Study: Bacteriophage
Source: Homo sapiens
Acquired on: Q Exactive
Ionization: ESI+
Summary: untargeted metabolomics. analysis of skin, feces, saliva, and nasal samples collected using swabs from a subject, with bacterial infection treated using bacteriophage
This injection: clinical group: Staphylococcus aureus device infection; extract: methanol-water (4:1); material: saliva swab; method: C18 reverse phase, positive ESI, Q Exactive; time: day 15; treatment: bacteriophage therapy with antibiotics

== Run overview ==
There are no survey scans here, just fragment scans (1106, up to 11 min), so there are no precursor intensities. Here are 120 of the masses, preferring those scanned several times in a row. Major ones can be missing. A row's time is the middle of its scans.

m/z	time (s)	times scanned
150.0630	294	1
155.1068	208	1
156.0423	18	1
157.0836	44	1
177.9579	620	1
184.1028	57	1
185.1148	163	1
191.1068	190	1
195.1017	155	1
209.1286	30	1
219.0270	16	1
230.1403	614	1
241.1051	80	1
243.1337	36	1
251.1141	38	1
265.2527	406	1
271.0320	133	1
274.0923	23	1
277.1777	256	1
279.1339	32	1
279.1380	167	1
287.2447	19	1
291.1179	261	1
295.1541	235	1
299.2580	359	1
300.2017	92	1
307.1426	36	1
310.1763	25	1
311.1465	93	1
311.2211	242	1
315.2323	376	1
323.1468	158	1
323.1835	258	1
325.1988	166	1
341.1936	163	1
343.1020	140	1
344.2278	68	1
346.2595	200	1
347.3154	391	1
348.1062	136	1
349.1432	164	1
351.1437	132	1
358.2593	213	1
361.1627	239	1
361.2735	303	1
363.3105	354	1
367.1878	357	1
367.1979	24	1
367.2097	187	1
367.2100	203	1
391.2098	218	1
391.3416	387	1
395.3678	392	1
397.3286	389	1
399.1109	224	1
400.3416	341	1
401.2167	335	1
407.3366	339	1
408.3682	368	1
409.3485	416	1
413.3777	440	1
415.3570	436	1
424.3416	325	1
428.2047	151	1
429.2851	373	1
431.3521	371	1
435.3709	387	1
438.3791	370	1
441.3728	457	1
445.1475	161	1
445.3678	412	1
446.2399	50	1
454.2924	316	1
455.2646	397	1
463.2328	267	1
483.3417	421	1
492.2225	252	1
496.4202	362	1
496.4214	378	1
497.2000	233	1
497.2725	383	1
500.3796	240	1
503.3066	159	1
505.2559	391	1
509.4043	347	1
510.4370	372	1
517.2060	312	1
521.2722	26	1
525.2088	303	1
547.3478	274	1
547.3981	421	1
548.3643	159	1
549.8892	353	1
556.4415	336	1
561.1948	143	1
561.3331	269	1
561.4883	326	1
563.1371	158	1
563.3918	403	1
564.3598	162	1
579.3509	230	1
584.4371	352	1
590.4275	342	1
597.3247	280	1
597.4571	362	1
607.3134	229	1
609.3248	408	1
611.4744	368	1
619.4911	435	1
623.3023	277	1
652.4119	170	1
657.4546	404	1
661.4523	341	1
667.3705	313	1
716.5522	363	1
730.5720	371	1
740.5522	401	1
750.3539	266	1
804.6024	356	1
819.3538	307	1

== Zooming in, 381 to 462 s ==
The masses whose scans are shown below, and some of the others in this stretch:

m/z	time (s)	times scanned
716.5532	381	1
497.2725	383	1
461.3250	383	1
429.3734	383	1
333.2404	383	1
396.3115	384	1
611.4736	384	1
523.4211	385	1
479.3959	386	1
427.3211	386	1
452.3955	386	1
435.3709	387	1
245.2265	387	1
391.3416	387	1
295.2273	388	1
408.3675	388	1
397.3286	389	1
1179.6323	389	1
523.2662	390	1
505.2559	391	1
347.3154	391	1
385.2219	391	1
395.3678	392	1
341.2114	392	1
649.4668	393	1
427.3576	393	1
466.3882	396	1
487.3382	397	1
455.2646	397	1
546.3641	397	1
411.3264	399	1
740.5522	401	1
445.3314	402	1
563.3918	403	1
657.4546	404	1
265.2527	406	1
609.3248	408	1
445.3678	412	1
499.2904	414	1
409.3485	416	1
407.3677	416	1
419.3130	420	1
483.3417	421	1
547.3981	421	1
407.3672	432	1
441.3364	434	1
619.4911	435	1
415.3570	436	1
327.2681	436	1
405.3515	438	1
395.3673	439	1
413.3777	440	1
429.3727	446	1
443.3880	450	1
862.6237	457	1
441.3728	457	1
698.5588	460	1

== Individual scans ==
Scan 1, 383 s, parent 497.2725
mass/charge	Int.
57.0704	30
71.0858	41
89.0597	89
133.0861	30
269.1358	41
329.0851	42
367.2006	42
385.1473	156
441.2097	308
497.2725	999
Best ion formula, uncertain: C24H42NaO9+. Confidence 0.57.
Assigned peaks:
497.2725 C24H42NaO9+ (precursor)
441.2097 C20H34NaO9+ loss of C4H8
385.1473 C16H26NaO9+ loss of C8H16
329.0851 C12H18NaO9+ loss of C12H24
269.1358 C12H22NaO5+
133.0861 C6H13O3+
89.0597 C4H9O2+
71.0858 C5H11+
57.0704 C4H9+

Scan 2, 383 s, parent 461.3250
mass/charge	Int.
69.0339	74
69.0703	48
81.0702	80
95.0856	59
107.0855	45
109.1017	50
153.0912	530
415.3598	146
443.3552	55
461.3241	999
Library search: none. Tentative formulas, best first: C28H45O5+ 0.28. Small ions: 109.1017 C8H13+, 107.0855 C8H11+, 95.0856 C7H11+, 81.0702 C6H9+, 69.0703 C5H9+, 69.0339 C4H5O+.

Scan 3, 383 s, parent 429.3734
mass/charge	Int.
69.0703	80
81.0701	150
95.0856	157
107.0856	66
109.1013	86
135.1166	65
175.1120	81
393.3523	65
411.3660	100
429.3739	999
[M+H]+ of C29H48O2; a weak lead is CCC(CCC(C)C1CCC2C3C(=O)C=C4CC(O)CCC4(C)C3CCC12C)C(C)C or something close to it. Confidence 0.51. Class: Steroids and steroid derivatives.
Assigned peaks:
429.3739 C29H49O2+ (precursor)
393.3523 C29H45+ loss of 2 H2O
175.1120 C12H15O+
135.1166 C10H15+
109.1013 C8H13+
107.0856 C8H11+
95.0856 C7H11+
81.0701 C6H9+
69.0703 C5H9+
Structure candidates for C29H48O2 [M+H]+, most likely first:
CCC(CCC(C)C1CCC2C3C(=O)C=C4CC(O)CCC4(C)C3CCC12C)C(C)C 28%
Stigmastane-3,6-dione, CCC(CCC(C)C1CCC2C3CC(=O)C4CC(=O)CCC4(C)C3CCC12C)C(C)C 8%
CCC(CCC(C)C1CCC2C3C(C=O)=C4CC(O)CCC4(C)C3CCC12C)C(C)C 4%
CCC(CCC(C)C1CCC2C3C(=O)C(=O)C4CCCCC4(C)C3CCC12C)C(C)C 3%
something else 57%

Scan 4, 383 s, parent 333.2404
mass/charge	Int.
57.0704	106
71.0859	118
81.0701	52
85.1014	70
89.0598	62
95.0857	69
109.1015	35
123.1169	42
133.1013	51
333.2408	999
Tentatively the lipid FA 18:2;O methyl ester (C19H34O3, [M+Na]+). This ion alone may not settle the call. Confidence 0.62.
Assigned peaks:
333.2408 C19H34NaO3+ (precursor)
133.1013 C10H13+
123.1169 C9H15+
109.1015 C8H13+
95.0857 C7H11+
85.1014 C6H13+
81.0701 C6H9+
71.0859 C5H11+
57.0704 C4H9+

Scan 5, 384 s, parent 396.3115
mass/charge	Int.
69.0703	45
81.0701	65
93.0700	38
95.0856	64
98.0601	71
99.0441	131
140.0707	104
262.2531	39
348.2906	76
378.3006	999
Ion formula C23H42NO4+; adduct and structure open. Confidence 0.97.
Assigned peaks:
378.3006 C23H40NO3+ loss of H2O
348.2906 C22H38NO2+ loss of CH4O2
140.0707 C7H10NO2+
99.0441 C5H7O2+
98.0601 C5H8NO+
95.0856 C7H11+
81.0701 C6H9+
69.0703 C5H9+

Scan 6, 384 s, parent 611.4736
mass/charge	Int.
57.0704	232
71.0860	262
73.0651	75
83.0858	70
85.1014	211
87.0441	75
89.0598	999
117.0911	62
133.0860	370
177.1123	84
[M+H]+ of C32H66O10; a weak lead is CCCCCCCCCCCCCCOCCOCCOCCOCCOCCOCCOCCOCCOCCO or something close to it. Confidence 0.56. Class: Organooxygen compounds.
Assigned peaks:
177.1123 C8H17O4+
133.0860 C6H13O3+
117.0911 C6H13O2+
89.0598 C4H9O2+
87.0441 C4H7O2+
85.1014 C6H13+
83.0858 C6H11+
73.0651 C4H9O+
71.0860 C5H11+
57.0704 C4H9+

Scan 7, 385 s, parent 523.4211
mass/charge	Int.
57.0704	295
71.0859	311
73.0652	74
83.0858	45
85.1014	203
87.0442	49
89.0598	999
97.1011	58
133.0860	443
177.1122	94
Ion formula C28H59O8+; adduct and structure open. Confidence 0.99. Class: Organooxygen compounds.
Assigned peaks:
97.1011 C7H13+
87.0442 C4H7O2+
85.1014 C6H13+
83.0858 C6H11+
73.0652 C4H9O+
71.0859 C5H11+
57.0704 C4H9+

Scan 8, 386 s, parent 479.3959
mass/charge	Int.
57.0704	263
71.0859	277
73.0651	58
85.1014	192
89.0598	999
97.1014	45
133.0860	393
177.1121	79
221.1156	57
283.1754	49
[M+H]+ of C26H54O7; a weak lead is 3,6,9,12,15,18-Hexaoxadotriacontan-1-ol, CCCCCCCCCCCCCCOCCOCCOCCOCCOCCOCCO or something close to it. Confidence 0.67. Class: Organooxygen compounds.
Assigned peaks:
283.1754 C12H27O7+ loss of C14H28
97.1014 C7H13+
85.1014 C6H13+
73.0651 C4H9O+
71.0859 C5H11+
57.0704 C4H9+

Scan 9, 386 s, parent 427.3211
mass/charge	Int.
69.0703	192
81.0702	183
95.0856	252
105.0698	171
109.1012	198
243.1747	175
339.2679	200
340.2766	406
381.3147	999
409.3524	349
Best ion formula, uncertain: C28H43O3+. Confidence 0.83.
Assigned peaks:
381.3147 C27H41O+ loss of CH2O2
340.2766 C24H36O+•
339.2679 C24H35O+ loss of C4H8O2
243.1747 C17H23O+ loss of C11H20O2
109.1012 C8H13+
105.0698 C8H9+
95.0856 C7H11+
81.0702 C6H9+
69.0703 C5H9+

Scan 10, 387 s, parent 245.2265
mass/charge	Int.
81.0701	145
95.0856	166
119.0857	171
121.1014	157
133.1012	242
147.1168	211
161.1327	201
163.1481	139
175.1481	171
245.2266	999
Ion formula C18H29+; adduct and structure open. Confidence 1.00.
Assigned peaks:
245.2266 C18H29+ (precursor)
175.1481 C13H19+ loss of C5H10
163.1481 C12H19+ loss of C6H10
161.1327 C12H17+ loss of C6H12
147.1168 C11H15+ loss of C7H14
133.1012 C10H13+ loss of C8H16
121.1014 C9H13+ loss of C9H16
119.0857 C9H11+ loss of C9H18
95.0856 C7H11+ loss of C11H18
81.0701 C6H9+ loss of C12H20

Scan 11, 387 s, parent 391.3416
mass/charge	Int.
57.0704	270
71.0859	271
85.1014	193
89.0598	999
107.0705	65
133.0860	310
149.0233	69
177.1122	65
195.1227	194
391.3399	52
Ion formula C22H47O5+; adduct and structure open. Confidence 1.00. Class: Organooxygen compounds.
Assigned peaks:
391.3399 C22H47O5+ (precursor)
195.1227 C8H19O5+ loss of C14H28
107.0705 C4H11O3+
85.1014 C6H13+
71.0859 C5H11+
57.0704 C4H9+

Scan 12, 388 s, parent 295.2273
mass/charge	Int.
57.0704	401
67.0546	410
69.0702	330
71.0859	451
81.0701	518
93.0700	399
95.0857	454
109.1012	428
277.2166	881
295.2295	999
Lipid FA 18:3;O (C18H30O3, [M+H]+), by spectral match. The places of the oxygens and of any double bond are not determined. Compound class: fatty acid.
Assigned peaks:
295.2295 C18H31O3+ (precursor)
277.2166 C18H29O2+ loss of H2O
109.1012 C8H13+ loss of C10H18O3
95.0857 C7H11+
93.0700 C7H9+
81.0701 C6H9+
71.0859 C5H11+
69.0702 C5H9+
67.0546 C5H7+
57.0704 C4H9+

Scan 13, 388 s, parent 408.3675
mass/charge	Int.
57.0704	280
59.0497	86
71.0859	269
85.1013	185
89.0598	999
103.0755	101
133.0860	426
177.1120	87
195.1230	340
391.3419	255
[M+NH4]+ of C22H46O5; a weak lead is 2-[2-[2-(2-tetradecoxyethoxy)ethoxy]ethoxy]ethanol, CCCCCCCCCCCCCCOCCOCCOCCOCCO or something close to it. Confidence 0.69. Class: Organooxygen compounds.
Assigned peaks:
391.3419 C22H47O5+ loss of NH3
195.1230 C8H19O5+
103.0755 C5H11O2+
85.1013 C6H13+
71.0859 C5H11+
59.0497 C3H7O+
57.0704 C4H9+

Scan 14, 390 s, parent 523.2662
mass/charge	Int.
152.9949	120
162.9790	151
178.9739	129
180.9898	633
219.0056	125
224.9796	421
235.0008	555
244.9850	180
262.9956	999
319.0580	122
Best ion formula, uncertain: C24H44O10P+. Confidence 0.57.
Assigned peaks:
262.9956 C8H8O8P+
244.9850 C8H6O7P+
235.0008 C7H8O7P+
224.9796 C5H6O8P+
219.0056 C7H8O6P+
180.9898 C4H6O6P+
178.9739 C4H4O6P+
162.9790 C4H4O5P+
152.9949 C3H6O5P+
Structure candidates for C24H43O10P [M+H]+, most likely first:
CCCCOC(=O)CC(C(=O)OCCCC)P(=O)(O)C(CC(=O)OCCCC)C(=O)OCCCC (in silico) 22%
something else 78%

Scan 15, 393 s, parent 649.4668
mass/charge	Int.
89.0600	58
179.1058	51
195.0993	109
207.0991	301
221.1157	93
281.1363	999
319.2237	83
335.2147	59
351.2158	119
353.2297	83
Ion C36H66NaO8+, likely [M+Na]+ of C36H66O8; structure open. Confidence 0.91. Class: Fatty Acyls.
Assigned peaks:
353.2297 C18H34NaO5+
319.2237 C18H32NaO3+
281.1363 C13H22NaO5+
221.1157 C11H18NaO3+
207.0991 C10H16NaO3+
195.0993 C9H16NaO3+
Structure candidates for C36H66O8 [M+Na]+, most likely first:
CCCCCC=CCC(O)C(O)CCCCCCCC(=O)OOOC(=O)CCCCCCCC=CCC(O)CCCCCC (in silico) 10%
something else 90%

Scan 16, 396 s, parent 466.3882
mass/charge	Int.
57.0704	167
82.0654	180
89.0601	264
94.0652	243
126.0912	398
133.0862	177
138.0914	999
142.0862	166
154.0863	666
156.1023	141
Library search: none. No confident formula. Small ions: 156.1023 C8H14NO2+, 154.0863 C8H12NO2+, 142.0862 C7H12NO2+, 138.0914 C8H12NO+, 133.0862 C6H13O3+, 126.0912 C7H12NO+, 94.0652 C6H8N+, 89.0601 C4H9O2+, 82.0654 C5H8N+, 57.0704 C4H9+. Often a marker: 133.0862 (polyethylene glycol unit), 89.0601 (polyethylene glycol unit); isomers are possible.

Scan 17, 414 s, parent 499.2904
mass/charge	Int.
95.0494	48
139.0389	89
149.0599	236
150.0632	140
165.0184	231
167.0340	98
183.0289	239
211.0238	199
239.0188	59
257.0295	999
Level 4: C26H43O9+.
Assigned peaks:
257.0295 C10H9O8+
239.0188 C10H7O7+
211.0238 C9H7O6+
183.0289 C8H7O5+
167.0340 C8H7O4+
165.0184 C8H5O4+
149.0599 C9H9O2+
139.0389 C7H7O3+
95.0494 C6H7O+

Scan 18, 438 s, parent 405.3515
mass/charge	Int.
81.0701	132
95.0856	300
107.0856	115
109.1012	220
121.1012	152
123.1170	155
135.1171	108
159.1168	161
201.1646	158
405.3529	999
Ion formula C30H45+; adduct and structure open. Confidence 0.98.
Assigned peaks:
405.3529 C30H45+ (precursor)
201.1646 C15H21+
159.1168 C12H15+
135.1171 C10H15+
123.1170 C9H15+
121.1012 C9H13+
109.1012 C8H13+
107.0856 C8H11+
95.0856 C7H11+
81.0701 C6H9+
Structure candidates for C30H48O2 [M+H-2H2O]+, most likely first:
Ganodermadiol, CC(=CCCC(C)C1CCC2(C)C3=CCC4C(C)(CCC(O)C4(C)C)C3=CCC12C)CO 11%
something else 89%

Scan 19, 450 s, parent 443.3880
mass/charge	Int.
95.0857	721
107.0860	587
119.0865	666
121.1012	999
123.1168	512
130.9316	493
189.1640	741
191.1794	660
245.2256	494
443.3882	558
Ion formula C30H51O2+; adduct and structure open. Confidence 0.99.
Assigned peaks:
443.3882 C30H51O2+ (precursor)
191.1794 C14H23+
189.1640 C14H21+
123.1168 C9H15+
121.1012 C9H13+
119.0865 C9H11+
107.0860 C8H11+
95.0857 C7H11+
Structure candidates for C30H50O2 [M+H]+, most likely first:
3-epi-glochidiol, C=C(C)C1CCC2(C)CCC3(C)C(CCC4C5(C)C(O)CC(O)C(C)(C)C5CCC43C)C12 26%
Betulin, C=C(C)C1CCC2(CO)CCC3(C)C(CCC4C5(C)CCC(O)C(C)(C)C5CCC43C)C12 16%
Uvaol, CC1CCC2(CO)CCC3(C)C(=CCC4C5(C)CCC(O)C(C)(C)C5CCC43C)C2C1C 10%
Serratenediol, CC12CCC3C(C)(C)C(O)CCC3(C)C1CCC1C(=CCC3C(C)(C)C(O)CCC13C)C2 7%
16alpha-hydroxy-beta-amyrin, CC1(C)CCC2(C)C(O)CC3(C)C(=CCC4C5(C)CCC(O)C(C)(C)C5CCC43C)C2C1 6%
something else 35%

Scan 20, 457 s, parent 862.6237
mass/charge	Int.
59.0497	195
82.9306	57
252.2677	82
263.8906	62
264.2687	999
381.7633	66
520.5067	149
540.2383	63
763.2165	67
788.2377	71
Ion C46H88NO13+, likely [M+H]+ of C46H87NO13; structure open. Confidence 0.94.
Assigned peaks:
264.2687 C18H34N+
59.0497 C3H7O+

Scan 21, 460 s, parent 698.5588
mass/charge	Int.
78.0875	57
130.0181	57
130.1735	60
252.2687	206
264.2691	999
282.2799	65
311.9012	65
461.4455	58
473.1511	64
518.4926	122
Fragments are those of a hexosylceramide. Mass fits HexCer 18:1;O2/16:1, C40H75NO8, as [M+H]+.
Assigned peaks:
518.4926 C34H64NO2+ loss of C6H12O6
282.2799 C18H36NO+
264.2691 C18H34N+
252.2687 C17H34N+

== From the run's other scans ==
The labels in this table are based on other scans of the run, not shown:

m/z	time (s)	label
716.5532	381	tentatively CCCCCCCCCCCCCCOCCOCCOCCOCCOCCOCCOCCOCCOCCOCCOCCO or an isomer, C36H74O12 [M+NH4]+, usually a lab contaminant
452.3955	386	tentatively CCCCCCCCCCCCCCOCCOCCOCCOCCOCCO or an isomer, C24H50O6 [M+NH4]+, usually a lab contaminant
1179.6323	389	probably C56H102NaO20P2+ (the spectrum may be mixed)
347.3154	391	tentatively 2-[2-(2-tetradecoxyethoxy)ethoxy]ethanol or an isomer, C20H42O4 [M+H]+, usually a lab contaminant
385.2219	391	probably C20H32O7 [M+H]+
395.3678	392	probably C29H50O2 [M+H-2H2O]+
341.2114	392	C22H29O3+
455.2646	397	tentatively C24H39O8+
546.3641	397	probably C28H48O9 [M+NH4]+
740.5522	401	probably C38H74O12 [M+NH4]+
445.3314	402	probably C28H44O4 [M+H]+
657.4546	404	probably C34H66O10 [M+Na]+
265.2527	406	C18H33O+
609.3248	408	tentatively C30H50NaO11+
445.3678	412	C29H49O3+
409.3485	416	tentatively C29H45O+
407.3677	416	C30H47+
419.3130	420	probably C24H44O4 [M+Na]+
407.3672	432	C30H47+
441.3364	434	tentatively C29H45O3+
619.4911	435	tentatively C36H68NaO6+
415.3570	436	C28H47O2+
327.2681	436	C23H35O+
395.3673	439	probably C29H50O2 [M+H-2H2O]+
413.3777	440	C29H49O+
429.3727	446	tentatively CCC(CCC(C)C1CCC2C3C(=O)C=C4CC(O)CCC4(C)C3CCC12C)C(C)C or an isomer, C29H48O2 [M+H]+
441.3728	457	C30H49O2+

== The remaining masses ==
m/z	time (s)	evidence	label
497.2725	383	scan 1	tentatively C24H42NaO9+
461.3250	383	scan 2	not assigned
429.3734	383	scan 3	tentatively CCC(CCC(C)C1CCC2C3C(=O)C=C4CC(O)CCC4(C)C3CCC12C)C(C)C or an isomer, C29H48O2 [M+H]+
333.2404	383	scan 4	tentatively FA 18:2;O methyl ester, C19H34O3 [M+Na]+
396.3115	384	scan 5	C23H42NO4+
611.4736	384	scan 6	tentatively CCCCCCCCCCCCCCOCCOCCOCCOCCOCCOCCOCCOCCOCCO or an isomer, C32H66O10 [M+H]+, usually a lab contaminant
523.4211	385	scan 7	C28H59O8+, in a PEG-type series, so probably a contaminant
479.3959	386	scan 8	tentatively 3,6,9,12,15,18-Hexaoxadotriacontan-1-ol or an isomer, C26H54O7 [M+H]+, usually a lab contaminant
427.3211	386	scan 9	tentatively C28H43O3+
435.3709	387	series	probably a PEG-type polymer or detergent, one of a series with steps of C2H4O
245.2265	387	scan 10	C18H29+
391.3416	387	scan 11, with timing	probably [M+H]+ of the molecule that gives 408.3675 (C22H46O5), usually a lab contaminant
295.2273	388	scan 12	putatively FA 18:3;O, C18H30O3 [M+H]+
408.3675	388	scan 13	tentatively 2-[2-[2-(2-tetradecoxyethoxy)ethoxy]ethoxy]ethanol or an isomer, C22H46O5 [M+NH4]+, usually a lab contaminant
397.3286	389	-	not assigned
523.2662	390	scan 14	tentatively C24H44O10P+
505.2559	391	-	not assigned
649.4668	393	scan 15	probably C36H66O8 [M+Na]+
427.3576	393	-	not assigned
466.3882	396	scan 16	not assigned
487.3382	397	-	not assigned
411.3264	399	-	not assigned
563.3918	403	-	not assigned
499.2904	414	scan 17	C26H43O9+
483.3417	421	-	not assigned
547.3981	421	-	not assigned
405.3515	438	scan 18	C30H45+
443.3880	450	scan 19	C30H51O2+
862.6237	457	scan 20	probably C46H87NO13 [M+H]+
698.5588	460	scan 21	HexCer 18:1;O2/16:1, C40H75NO8 [M+H]+

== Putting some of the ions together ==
- At 388 s, 2 masses probably come from one molecule, tentatively 2-[2-[2-(2-tetradecoxyethoxy)ethoxy]ethoxy]ethanol or an isomer (C22H46O5), usually a lab contaminant: 408.3675 [M+NH4]+ and 391.3416 [M+H]+.